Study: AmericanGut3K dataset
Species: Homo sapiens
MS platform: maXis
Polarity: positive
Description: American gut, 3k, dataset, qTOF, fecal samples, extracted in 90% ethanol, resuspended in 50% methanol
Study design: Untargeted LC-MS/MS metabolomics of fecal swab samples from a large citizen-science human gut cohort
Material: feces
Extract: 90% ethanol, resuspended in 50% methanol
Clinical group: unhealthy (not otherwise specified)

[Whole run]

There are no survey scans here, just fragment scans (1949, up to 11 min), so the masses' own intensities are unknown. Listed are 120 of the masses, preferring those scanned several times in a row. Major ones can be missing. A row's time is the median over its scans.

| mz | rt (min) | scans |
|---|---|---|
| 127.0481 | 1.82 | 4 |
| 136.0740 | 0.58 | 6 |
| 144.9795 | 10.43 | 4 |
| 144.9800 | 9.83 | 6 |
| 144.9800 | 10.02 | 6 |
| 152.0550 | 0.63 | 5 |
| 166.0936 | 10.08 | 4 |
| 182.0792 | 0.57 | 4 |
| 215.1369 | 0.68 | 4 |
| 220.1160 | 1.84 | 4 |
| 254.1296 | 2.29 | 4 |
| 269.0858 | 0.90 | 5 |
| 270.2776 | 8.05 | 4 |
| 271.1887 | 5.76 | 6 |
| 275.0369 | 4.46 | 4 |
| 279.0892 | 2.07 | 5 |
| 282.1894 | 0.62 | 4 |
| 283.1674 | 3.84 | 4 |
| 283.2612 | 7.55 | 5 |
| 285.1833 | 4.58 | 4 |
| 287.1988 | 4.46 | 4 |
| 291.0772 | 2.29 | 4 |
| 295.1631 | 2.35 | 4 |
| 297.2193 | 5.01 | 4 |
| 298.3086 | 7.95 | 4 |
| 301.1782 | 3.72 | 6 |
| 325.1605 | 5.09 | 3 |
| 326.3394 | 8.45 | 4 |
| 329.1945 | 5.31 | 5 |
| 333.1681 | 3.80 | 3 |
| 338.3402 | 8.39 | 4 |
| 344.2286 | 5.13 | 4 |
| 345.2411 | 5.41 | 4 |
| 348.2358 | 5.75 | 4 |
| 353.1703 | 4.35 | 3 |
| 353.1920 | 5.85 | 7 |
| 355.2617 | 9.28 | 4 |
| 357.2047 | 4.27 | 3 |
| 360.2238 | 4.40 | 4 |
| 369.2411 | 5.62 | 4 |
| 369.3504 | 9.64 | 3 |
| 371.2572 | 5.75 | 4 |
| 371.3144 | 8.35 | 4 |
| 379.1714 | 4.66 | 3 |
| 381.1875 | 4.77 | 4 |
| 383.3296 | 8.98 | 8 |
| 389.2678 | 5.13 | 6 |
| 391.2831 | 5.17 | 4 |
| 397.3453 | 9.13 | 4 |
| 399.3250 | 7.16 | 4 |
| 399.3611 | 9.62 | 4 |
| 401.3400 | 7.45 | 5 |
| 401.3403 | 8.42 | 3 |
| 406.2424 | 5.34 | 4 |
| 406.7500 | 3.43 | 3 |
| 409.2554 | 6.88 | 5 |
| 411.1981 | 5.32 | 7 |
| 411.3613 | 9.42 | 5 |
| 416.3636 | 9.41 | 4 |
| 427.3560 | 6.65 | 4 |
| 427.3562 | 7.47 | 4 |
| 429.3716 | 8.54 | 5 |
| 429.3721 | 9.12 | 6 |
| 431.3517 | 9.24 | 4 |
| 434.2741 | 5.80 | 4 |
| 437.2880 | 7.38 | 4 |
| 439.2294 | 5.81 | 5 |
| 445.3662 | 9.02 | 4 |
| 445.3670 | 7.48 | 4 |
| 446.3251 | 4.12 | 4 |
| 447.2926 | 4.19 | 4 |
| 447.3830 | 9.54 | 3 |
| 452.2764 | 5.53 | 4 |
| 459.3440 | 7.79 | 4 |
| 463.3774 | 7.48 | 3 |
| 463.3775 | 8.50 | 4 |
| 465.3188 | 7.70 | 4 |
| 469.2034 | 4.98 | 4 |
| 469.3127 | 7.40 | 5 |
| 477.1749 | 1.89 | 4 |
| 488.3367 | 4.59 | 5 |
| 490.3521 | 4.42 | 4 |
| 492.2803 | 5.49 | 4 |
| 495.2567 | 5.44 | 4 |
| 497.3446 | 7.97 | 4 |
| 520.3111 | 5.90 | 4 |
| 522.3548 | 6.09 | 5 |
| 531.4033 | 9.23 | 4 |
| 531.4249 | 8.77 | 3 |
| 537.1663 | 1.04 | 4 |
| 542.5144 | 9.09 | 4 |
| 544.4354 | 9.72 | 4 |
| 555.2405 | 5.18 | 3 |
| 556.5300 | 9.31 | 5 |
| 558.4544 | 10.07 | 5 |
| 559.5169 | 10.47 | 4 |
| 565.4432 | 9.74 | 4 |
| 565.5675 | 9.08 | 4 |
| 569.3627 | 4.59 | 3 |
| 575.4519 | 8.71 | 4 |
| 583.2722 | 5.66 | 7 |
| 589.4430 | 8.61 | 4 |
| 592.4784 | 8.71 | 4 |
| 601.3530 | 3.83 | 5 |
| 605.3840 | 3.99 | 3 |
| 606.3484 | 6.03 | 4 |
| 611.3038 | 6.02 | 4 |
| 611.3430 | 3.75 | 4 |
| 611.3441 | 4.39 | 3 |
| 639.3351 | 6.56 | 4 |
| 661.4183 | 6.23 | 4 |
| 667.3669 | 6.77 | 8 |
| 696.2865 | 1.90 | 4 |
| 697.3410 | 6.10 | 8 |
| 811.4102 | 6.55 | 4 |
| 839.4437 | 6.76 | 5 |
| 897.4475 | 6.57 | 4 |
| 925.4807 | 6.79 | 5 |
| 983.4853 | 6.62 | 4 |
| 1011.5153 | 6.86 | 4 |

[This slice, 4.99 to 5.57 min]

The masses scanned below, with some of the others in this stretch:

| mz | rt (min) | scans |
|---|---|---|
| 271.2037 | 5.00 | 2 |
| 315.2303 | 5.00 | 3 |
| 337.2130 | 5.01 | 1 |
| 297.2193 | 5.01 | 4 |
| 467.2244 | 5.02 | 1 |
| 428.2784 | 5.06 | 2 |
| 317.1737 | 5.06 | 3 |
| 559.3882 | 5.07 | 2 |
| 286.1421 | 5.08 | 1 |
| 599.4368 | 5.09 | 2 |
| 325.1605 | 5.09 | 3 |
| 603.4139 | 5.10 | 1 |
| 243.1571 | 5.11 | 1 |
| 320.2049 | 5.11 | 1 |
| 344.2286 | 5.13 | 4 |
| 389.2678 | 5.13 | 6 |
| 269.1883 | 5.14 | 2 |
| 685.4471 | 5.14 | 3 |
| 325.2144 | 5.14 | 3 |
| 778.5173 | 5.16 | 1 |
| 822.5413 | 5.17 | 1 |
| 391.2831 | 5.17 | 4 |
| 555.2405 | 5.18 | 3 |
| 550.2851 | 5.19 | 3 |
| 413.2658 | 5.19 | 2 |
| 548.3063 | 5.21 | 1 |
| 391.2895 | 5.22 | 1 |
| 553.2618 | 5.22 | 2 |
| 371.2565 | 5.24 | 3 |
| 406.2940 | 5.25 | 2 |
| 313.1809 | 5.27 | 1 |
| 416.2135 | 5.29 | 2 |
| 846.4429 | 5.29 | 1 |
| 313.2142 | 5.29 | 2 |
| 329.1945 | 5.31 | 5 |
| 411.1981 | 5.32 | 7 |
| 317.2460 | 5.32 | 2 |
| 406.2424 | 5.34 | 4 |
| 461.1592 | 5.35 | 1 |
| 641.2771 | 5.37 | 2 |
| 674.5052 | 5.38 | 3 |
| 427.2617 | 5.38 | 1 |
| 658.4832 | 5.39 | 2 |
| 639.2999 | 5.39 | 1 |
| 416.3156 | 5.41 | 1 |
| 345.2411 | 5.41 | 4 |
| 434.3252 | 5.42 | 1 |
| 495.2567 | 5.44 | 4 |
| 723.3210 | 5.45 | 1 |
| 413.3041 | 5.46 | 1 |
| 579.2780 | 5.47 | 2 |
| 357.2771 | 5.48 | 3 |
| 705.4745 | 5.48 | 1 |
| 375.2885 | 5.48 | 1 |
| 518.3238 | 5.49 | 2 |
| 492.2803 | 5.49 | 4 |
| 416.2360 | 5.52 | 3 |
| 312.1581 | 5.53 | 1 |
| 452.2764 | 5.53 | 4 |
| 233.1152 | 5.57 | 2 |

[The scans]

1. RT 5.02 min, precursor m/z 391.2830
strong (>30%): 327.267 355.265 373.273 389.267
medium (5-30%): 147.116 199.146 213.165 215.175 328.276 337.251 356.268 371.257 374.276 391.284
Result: Composition C24H39O4+; not identified further.

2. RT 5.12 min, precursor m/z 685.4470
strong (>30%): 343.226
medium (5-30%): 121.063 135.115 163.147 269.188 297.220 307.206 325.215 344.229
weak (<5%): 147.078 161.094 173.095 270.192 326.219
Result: Composition C44H61O6+; not identified further.

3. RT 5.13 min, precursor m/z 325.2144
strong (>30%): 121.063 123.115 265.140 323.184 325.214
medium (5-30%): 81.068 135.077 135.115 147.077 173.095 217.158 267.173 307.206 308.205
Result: Composition C22H29O2+; not identified further. Estimated probability 1.00. Class: Steroids and steroid derivatives.
Fragment ions: 325.214 C22H29O2+ precursor; 267.173 C19H23O+ (C3H6O lost); 217.158 C15H21O+ (C7H8O lost); 173.095 C12H13O+ (C10H16O lost); 135.115 C10H15+ (C12H14O2 lost); 123.115 C9H15+; 121.063 C8H9O+; 81.068 C6H9+
Ranked candidates: 3-oxo-23,24-bisnorchola-1,4-dien-22-oate, CC(C(=O)O)C1CCC2C3CCC4=CC(=O)C=CC4(C)C3CCC12C as [M+H-H2O]+: 11%; CC12C=CC(=O)C=C1CCC1C2CCC2(C)C1CCC21CCC1=O as [M+H]+: 6%; other: 83%

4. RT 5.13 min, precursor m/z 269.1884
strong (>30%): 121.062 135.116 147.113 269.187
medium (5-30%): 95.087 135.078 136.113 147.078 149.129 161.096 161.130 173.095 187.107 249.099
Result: Composition C19H25O+; not identified further. Estimated probability 1.00. Class: Steroids and steroid derivatives.
Fragment ions: 269.187 C19H25O+ precursor; 173.095 C12H13O+ (C7H12 lost); 161.130 C12H17+ (C7H8O lost); 147.078 C10H11O+ (C9H14 lost); 135.116 C10H15+ (C9H10O lost); 135.078 C9H11O+ (C10H14 lost); 121.062 C8H9O+ (C11H16 lost)
Ranked candidates: CC12CCC=C1C1CCC3=CC(=O)C=CC3(C)C1CC2 as [M+H]+ (in silico): 9%; Boldenone, CC12C=CC(=O)C=C1CCC1C2CCC2(C)C(O)CCC12 as [M+H-H2O]+: 9%; CC12C=CC(=O)C=C1CCC1C2CCC23CC2CCC13 as [M+H]+ (in silico): 3%; other: 79%

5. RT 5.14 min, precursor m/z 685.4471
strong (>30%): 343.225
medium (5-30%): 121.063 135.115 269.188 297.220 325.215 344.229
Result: Composition C44H61O6+; not identified further. Estimated probability 0.93.
Fragment ions: 343.225 C22H31O3+; 325.215 C22H29O2+; 269.188 C19H25O+; 135.115 C10H15+; 121.063 C8H9O+

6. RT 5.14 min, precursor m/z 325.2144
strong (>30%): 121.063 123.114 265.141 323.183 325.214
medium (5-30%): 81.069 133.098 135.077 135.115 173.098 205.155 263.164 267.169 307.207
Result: Composition C22H29O2+; not identified further. This scan alone may not settle the call. Estimated probability 0.91.
Fragment ions: 325.214 C22H29O2+ precursor; 267.169 C19H23O+ (C3H6O lost); 205.155 C14H21O+ (C8H8O lost); 135.115 C10H15+ (C12H14O2 lost); 133.098 C10H13+ (C12H16O2 lost); 123.114 C9H15+; 121.063 C8H9O+; 81.069 C6H9+
Ranked candidates for C22H28O2 [M+H]+: CC12C=CC(=O)C=C1CCC1C2CCC2(C)C1CCC21CCC1=O: 8%; COc1ccc2c(c1)CCC1C2CCC2(C)C3(O)CC4C(C3C)C142: 4%; C#CC1(O)CCC2C3CCc4cc(OC)ccc4C3C(C)CC21C: 3%; C#CC1(O)CCC2C3CCc4cc(OC)ccc4C3CCC21CC: 3%; other: 82%

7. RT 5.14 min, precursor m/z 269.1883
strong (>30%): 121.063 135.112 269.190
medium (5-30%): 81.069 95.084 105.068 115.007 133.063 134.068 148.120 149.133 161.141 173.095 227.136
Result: Low-mass fragments fit 81.069 C6H9+. No formula scored well. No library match.

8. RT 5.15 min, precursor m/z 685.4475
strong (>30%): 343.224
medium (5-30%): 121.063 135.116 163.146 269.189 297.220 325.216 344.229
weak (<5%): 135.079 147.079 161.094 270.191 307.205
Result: Composition C44H61O6+; not identified further. Estimated probability 0.93.
Fragment ions: 343.224 C22H31O3+; 269.189 C19H25O+; 163.146 C12H19+; 161.094 C11H13O+; 147.079 C10H11O+; 135.116 C10H15+; 135.079 C9H11O+; 121.063 C8H9O+

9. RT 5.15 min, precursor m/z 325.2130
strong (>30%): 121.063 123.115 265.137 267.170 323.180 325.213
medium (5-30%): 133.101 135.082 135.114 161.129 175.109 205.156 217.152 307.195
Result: Best ion formula, uncertain: C22H29O2+. Estimated probability 0.57.
Fragment ions: 325.213 C22H29O2+ precursor; 267.170 C19H23O+ (C3H6O lost); 205.156 C14H21O+ (C8H8O lost); 175.109 C12H15O+ (C10H14O lost); 161.129 C12H17+ (C10H12O2 lost); 123.115 C9H15+; 121.063 C8H9O+
Ranked candidates for C22H28O2 [M+H]+: C=C1CC2C3CCC4=CC(=O)C=CC4(C)C3CCC2(C)C1C(C)=O: 15%; C=CC(=O)C1CCC2C3CCC4=CC(=O)C=CC4(C)C3CCC12C: 6%; C=CCC1CC2=CC(=O)C=CC2(C)C2CCC3(C)C(=O)CCC3C12: 4%; other: 75%

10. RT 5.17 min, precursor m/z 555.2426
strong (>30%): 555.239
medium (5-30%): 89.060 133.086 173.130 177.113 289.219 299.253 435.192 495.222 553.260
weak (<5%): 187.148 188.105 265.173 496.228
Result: Best ion formula, uncertain: C27H39O12+. This scan alone may not settle the call.

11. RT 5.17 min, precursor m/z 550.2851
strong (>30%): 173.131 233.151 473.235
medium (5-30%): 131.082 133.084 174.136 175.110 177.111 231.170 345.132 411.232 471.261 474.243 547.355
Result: Best ion formula, uncertain: C25H44NO12+. This scan alone may not settle the call. Estimated probability 0.83.
Fragment ions: 473.235 C23H37O10+ (C2H7NO2 lost); 411.232 C22H35O7+ (C3H9NO5 lost); 233.151 C15H21O2+; 231.170 C16H23O+; 177.111 C8H17O4+; 175.110 C12H15O+; 173.131 C13H17+; 133.084 C6H13O3+

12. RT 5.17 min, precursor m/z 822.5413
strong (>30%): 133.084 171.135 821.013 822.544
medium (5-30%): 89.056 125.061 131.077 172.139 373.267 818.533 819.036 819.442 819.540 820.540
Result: [M+NH4]+ of C38H76O17; best candidate, uncertain: CCCCCCCC(=O)OCCOCCOCCOCCOCCOCCOCCOCCOCCOCCOCCOCCOCCOCCOCCO. This scan alone may not settle the call. Estimated probability 0.56.
Fragment ions: 373.267 C24H37O3+; 171.135 C10H19O2+; 133.084 C6H13O3+
Ranked candidates for C38H76O17 [M+NH4]+: CCCCCCCC(=O)OCCOCCOCCOCCOCCOCCOCCOCCOCCOCCOCCOCCOCCOCCOCCO: 56%; CCCCC(CC)C(=O)OCCOCCOCCOCCOCCOCCOCCOCCOCCOCCOCCOCCOCCOCCOCCO: 3%; other: 41%

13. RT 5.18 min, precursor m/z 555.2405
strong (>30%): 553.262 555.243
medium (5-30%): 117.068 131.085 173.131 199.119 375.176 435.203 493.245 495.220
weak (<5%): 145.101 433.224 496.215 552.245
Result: Neutral losses: C2H4O2 to 495.220, C6H12O6 to 375.176. Low-mass fragments fit 173.131 C13H17+, 145.101 C11H13+, 131.085 C10H11+. No formula scored well. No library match.

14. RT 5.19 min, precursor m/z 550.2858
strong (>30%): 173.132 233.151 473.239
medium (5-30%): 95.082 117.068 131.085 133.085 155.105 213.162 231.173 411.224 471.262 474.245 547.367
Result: Best ion formula, uncertain: C25H44NO12+. This scan alone may not settle the call. Estimated probability 0.81.
Fragment ions: 474.245 C19H40NO12+ (C6H4 lost); 233.151 C15H21O2+; 231.173 C16H23O+; 213.162 C16H21+; 155.105 C9H15O2+; 133.085 C6H13O3+; 131.085 C10H11+; 117.068 C9H9+

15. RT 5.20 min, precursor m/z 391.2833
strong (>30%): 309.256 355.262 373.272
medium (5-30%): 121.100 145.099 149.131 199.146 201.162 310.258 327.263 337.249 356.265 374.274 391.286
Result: [M+H]+ of C24H38O4; best candidate, uncertain: 12-Ketolithocholic acid, CC(CCC(=O)O)C1CCC2C3CCC4CC(O)CCC4(C)C3CC(=O)C12C.

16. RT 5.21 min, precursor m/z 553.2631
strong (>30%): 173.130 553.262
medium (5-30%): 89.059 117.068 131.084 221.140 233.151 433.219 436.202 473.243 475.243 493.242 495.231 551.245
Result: Best ion formula, uncertain: C28H41O11+. This scan alone may not settle the call. Estimated probability 0.68.
Fragment ions: 553.262 C28H41O11+ precursor; 433.219 C24H33O7+ (C4H8O4 lost); 233.151 C15H21O2+; 173.130 C13H17+; 131.084 C10H11+; 117.068 C9H9+; 89.059 C4H9O2+
Ranked candidates for C28H40O11 [M+H]+: C=C1C(O)CC(OC(C)=O)C2(C)C(OC(C)=O)C(O)C3(O)C(C)=C(OC(C)=O)CC(C(OC(C)=O)C12)C3(C)C: 8%; COC(=O)OC1CCC2(C)C(=CC(OC(=O)OC)C3C2C(OC(=O)OC)CC2(C)C3CCC23CCC(O)O3)C1: 4%; other: 88%

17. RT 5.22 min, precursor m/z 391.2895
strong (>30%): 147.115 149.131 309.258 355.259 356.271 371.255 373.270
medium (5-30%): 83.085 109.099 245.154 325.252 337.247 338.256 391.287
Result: Low-mass fragments fit 149.131 C11H17+, 147.115 C11H15+, 83.085 C6H11+. No formula scored well. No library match.

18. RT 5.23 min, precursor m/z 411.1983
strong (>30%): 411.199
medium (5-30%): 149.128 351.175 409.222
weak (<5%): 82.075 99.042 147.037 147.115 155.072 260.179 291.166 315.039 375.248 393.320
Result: Neutral losses: C2H4O2 to 351.175. Low-mass fragments fit 147.115 C11H15+. No formula scored well. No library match.

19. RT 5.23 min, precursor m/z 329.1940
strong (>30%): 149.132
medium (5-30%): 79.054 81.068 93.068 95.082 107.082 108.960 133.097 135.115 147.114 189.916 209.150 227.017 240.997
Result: Ion C17H29O6+, likely [M+H]+ of C17H28O6; structure open. Estimated probability 0.89.
Fragment ions: 209.150 C13H21O2+ (C4H8O4 lost); 149.132 C11H17+ (C6H12O6 lost); 135.115 C10H15+ (C7H14O6 lost); 93.068 C7H9+; 81.068 C6H9+; 79.054 C6H7+

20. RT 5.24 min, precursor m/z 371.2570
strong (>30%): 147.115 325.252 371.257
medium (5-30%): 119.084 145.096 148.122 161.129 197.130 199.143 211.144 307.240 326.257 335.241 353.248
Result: Composition C24H35O3+; not identified further.

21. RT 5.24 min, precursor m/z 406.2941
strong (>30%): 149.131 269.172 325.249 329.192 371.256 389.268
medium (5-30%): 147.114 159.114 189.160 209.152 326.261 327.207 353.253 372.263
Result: Best ion formula, uncertain: C24H40NO4+. Estimated probability 0.86.
Fragment ions: 371.256 C24H35O3+ (H2O + NH3 lost); 325.249 C23H33O+; 269.172 C15H25O4+ (C9H15N lost); 209.152 C13H21O2+ (C11H19NO2 lost); 159.114 C12H15+; 149.131 C11H17+; 147.114 C11H15+
Ranked candidates for C24H36O4 [M+NH4]+: 3,12-Diketocholanic acid, CC(CCC(=O)O)C1CCC2C3CCC4CC(=O)CCC4(C)C3CC(=O)C12C: 10%; 3,7-Diketocholanic acid, CC(CCC(=O)O)C1CCC2C3C(=O)CC4CC(=O)CCC4(C)C3CCC12C: 5%; other: 85%

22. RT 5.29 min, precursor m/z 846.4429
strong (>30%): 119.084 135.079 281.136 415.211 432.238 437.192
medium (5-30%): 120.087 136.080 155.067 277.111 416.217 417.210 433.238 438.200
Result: Best ion formula, uncertain: C48H64NO12+. Another ion of the same compound would help confirm this. Estimated probability 0.57.
Fragment ions: 438.200 C29H28NO3+; 437.192 C26H29O6+; 433.238 C21H37O9+; 432.238 C17H38NO11+; 415.211 C17H35O11+; 281.136 C15H21O5+; 135.079 C9H11O+; 119.084 C9H11+

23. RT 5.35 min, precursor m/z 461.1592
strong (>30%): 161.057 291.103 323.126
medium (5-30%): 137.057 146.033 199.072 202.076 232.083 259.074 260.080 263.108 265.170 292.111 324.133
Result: Ion C27H25O7+, likely [M+H]+ of C27H24O7; structure open. Estimated probability 0.79.
Fragment ions: 323.126 C20H19O4+ (C7H6O3 lost); 259.074 C18H11O2+; 199.072 C13H11O2+; 161.057 C10H9O2+; 137.057 C8H9O2+

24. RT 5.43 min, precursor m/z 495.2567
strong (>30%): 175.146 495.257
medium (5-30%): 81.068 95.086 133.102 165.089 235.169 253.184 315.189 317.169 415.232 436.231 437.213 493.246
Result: No formula scored well. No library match.

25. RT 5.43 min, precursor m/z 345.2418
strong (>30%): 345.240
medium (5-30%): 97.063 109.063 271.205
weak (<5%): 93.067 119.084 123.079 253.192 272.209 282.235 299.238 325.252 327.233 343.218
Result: [M+H]+ of C22H32O3; best candidate, uncertain: 3-oxo-23,24-bisnor-4-cholenoate, CC(C(=O)O)C1CCC2C3CCC4=CC(=O)CCC4(C)C3CCC12C. Estimated probability 0.54. Class: Steroids and steroid derivatives.
Fragment ions: 345.240 C22H33O3+ precursor; 253.192 C19H25+ (C3H8O3 lost); 123.079 C8H11O+; 119.084 C9H11+; 109.063 C7H9O+; 97.063 C6H9O+
Ranked candidates for C22H32O3 [M+H]+: 3-oxo-23,24-bisnor-4-cholenoate, CC(C(=O)O)C1CCC2C3CCC4=CC(=O)CCC4(C)C3CCC12C: 54%; CC(O)(C=O)C1CCC2C3CCC4=CC(=O)CCC4(C)C3CCC21C: 6%; Testosterone propionate, CCC(=O)OC1CCC2C3CC=C4CC(=O)CCC4(C)C3CCC12C: 4%; other: 36%

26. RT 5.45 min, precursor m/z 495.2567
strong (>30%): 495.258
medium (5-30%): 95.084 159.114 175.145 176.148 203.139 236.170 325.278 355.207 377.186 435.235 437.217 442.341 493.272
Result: Neutral losses: C2H4O2 to 435.235. No formula scored well. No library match.

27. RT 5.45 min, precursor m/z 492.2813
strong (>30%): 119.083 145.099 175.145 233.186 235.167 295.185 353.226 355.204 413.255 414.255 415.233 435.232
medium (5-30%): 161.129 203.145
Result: No formula scored well. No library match.

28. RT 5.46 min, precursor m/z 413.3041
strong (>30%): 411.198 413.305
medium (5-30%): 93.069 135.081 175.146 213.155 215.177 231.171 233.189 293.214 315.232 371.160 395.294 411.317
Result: Neutral losses: H2O to 395.294. Low-mass fragments fit 93.069 C7H9+. No formula scored well. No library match.

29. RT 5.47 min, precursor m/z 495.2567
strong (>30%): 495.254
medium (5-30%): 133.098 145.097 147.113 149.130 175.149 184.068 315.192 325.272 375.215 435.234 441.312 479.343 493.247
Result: Best ion formula, uncertain: C24H40NaO9+. This scan alone may not settle the call. Estimated probability 0.57.
Fragment ions: 495.254 C24H40NaO9+ precursor; 435.234 C24H35O7+; 375.215 C22H31O5+; 325.272 C20H37O3+ (C4H3NaO6 lost); 315.192 C18H28NaO3+ (C6H12O6 lost); 149.130 C11H17+

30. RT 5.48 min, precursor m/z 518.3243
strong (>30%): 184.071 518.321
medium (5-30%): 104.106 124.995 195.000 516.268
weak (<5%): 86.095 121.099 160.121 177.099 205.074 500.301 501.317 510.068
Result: Best ion formula, uncertain: C26H49NO7P+. Estimated probability 0.59.
Fragment ions: 518.321 C26H49NO7P+ precursor; 184.071 C5H15NO4P+; 121.099 C9H13+; 104.106 C5H14NO+; 86.095 C5H12N+

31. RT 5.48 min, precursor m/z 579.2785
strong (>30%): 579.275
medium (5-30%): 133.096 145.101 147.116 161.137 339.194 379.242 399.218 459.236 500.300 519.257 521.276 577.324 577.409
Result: Best ion formula, uncertain: C28H44NaO11+. This scan alone may not settle the call.

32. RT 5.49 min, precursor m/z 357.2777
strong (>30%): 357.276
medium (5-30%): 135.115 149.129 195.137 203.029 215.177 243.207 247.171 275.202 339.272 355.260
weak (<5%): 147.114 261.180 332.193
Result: Best ion formula, uncertain: C24H37O2+.

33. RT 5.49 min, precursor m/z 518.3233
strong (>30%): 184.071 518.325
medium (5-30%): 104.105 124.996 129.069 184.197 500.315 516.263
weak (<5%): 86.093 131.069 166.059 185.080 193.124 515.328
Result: Fragments are those of a lysophosphatidylcholine. Mass fits LPC 18:3, C26H48NO7P, as [M+H]+.
Fragment ions: 185.080 C9H13O4+; 184.071 C5H15NO4P+; 131.069 C6H11O3+; 129.069 C10H9+; 104.105 C5H14NO+

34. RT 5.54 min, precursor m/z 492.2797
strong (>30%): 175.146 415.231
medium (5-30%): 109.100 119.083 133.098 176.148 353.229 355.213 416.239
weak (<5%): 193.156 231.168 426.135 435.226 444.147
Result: Ion C23H42NO10+, likely [M+NH4]+ of C23H38O10; structure open. Estimated probability 0.84.
Fragment ions: 415.231 C21H35O8+ (C2H7NO2 lost); 353.229 C20H33O5+ (C3H9NO5 lost); 175.146 C13H19+; 109.100 C8H13+
Ranked candidates for C23H38O10 [M+NH4]+: (4,6,7,9-tetraacetyloxy-5-propyldecan-2-yl) acetate, CCCC(C(CC(C)OC(C)=O)OC(C)=O)C(OC(C)=O)C(CC(C)OC(C)=O)OC(C)=O: 9%; CCCC(CC(CC(CC(CC(C)OC(C)=O)OC(C)=O)OC(C)=O)OC(C)=O)OC(C)=O (in silico): 5%; other: 86%

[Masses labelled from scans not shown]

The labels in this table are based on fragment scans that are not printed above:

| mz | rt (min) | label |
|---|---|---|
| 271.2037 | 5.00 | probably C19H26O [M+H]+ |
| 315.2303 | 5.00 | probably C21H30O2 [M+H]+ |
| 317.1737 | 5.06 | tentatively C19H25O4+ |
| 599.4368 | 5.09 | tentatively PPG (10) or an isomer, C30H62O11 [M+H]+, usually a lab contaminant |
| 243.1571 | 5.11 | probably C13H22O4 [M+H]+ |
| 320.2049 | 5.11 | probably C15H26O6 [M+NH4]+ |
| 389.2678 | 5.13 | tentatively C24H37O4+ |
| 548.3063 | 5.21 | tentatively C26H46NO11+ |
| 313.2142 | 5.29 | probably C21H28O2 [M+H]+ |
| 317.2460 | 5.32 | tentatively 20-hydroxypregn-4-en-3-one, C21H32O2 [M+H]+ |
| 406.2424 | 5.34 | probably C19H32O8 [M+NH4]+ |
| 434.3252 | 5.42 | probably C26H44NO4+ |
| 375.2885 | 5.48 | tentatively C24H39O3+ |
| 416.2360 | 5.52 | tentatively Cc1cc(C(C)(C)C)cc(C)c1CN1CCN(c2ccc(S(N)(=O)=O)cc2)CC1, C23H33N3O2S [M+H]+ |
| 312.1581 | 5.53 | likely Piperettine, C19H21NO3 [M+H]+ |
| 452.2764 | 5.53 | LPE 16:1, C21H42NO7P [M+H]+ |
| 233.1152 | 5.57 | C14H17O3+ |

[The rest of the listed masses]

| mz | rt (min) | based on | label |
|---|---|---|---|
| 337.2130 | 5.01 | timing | probably [M+Na]+ of the molecule that gives 315.2303 (C21H30O2) |
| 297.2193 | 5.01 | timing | probably [M+H-H2O]+ of the molecule that gives 315.2303 (C21H30O2) |
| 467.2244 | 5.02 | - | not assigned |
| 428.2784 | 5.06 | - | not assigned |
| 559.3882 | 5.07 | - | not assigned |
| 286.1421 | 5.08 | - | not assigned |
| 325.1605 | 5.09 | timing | probably [M+Na]+ of the molecule that gives 320.2049 (C15H26O6) |
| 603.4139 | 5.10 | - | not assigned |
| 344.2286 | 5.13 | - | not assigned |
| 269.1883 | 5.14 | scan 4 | C19H25O+ |
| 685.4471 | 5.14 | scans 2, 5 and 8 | probably C44H61O6+ |
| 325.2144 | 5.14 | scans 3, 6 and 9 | C22H29O2+ |
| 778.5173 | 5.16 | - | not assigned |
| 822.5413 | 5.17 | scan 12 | tentatively CCCCCCCC(=O)OCCOCCOCCOCCOCCOCCOCCOCCOCCOCCOCCOCCOCCOCCOCCO, C38H76O17 [M+NH4]+, usually a lab contaminant |
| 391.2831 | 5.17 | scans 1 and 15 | tentatively 12-Ketolithocholic acid, C24H38O4 [M+H]+ |
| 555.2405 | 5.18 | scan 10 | tentatively C27H39O12+ |
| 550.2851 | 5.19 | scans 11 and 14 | tentatively C25H44NO12+ |
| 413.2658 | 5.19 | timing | probably [M+Na]+ of the molecule that gives 391.2831 (tentatively 12-Ketolithocholic acid) |
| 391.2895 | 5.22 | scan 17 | not assigned |
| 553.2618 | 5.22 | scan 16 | tentatively C28H41O11+ |
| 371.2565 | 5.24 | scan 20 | probably C24H35O3+ |
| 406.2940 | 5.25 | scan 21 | tentatively C24H40NO4+ |
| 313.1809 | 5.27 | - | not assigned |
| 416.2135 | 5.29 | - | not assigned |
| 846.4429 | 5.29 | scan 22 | tentatively C48H64NO12+ |
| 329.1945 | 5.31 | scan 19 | probably C17H28O6 [M+H]+ |
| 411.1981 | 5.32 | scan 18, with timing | probably [M+Na]+ of the molecule that gives 406.2424 (C19H32O8) |
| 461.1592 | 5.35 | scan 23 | probably C27H24O7 [M+H]+ |
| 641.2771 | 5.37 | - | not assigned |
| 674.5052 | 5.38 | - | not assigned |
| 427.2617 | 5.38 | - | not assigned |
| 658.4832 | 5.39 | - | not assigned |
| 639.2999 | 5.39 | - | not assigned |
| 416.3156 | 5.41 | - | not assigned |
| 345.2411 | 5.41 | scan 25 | tentatively 3-oxo-23,24-bisnor-4-cholenoate, C22H32O3 [M+H]+ |
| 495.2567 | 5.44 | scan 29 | tentatively C24H40NaO9+ |
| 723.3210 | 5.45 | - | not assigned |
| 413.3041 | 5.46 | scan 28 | not assigned |
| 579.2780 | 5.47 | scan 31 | tentatively C28H44NaO11+ |
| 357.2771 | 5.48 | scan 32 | tentatively C24H37O2+ |
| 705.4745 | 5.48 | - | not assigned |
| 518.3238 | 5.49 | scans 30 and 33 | LPC 18:3, C26H48NO7P [M+H]+ |
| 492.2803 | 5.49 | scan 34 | probably C23H38O10 [M+NH4]+ |

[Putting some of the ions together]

- At 5.00 min, 3 masses probably come from one molecule, C21H30O2: 315.2303 [M+H]+, 337.2130 [M+Na]+ and 297.2193 [M+H-H2O]+.
- At 5.11 min, 2 masses probably come from one molecule, C15H26O6: 320.2049 [M+NH4]+ and 325.1605 [M+Na]+.
- At 5.17 min, 2 masses probably come from one molecule, tentatively 12-Ketolithocholic acid (C24H38O4): 391.2831 [M+H]+ and 413.2658 [M+Na]+.
- At 5.34 min, 2 masses probably come from one molecule, C19H32O8: 406.2424 [M+NH4]+ and 411.1981 [M+Na]+.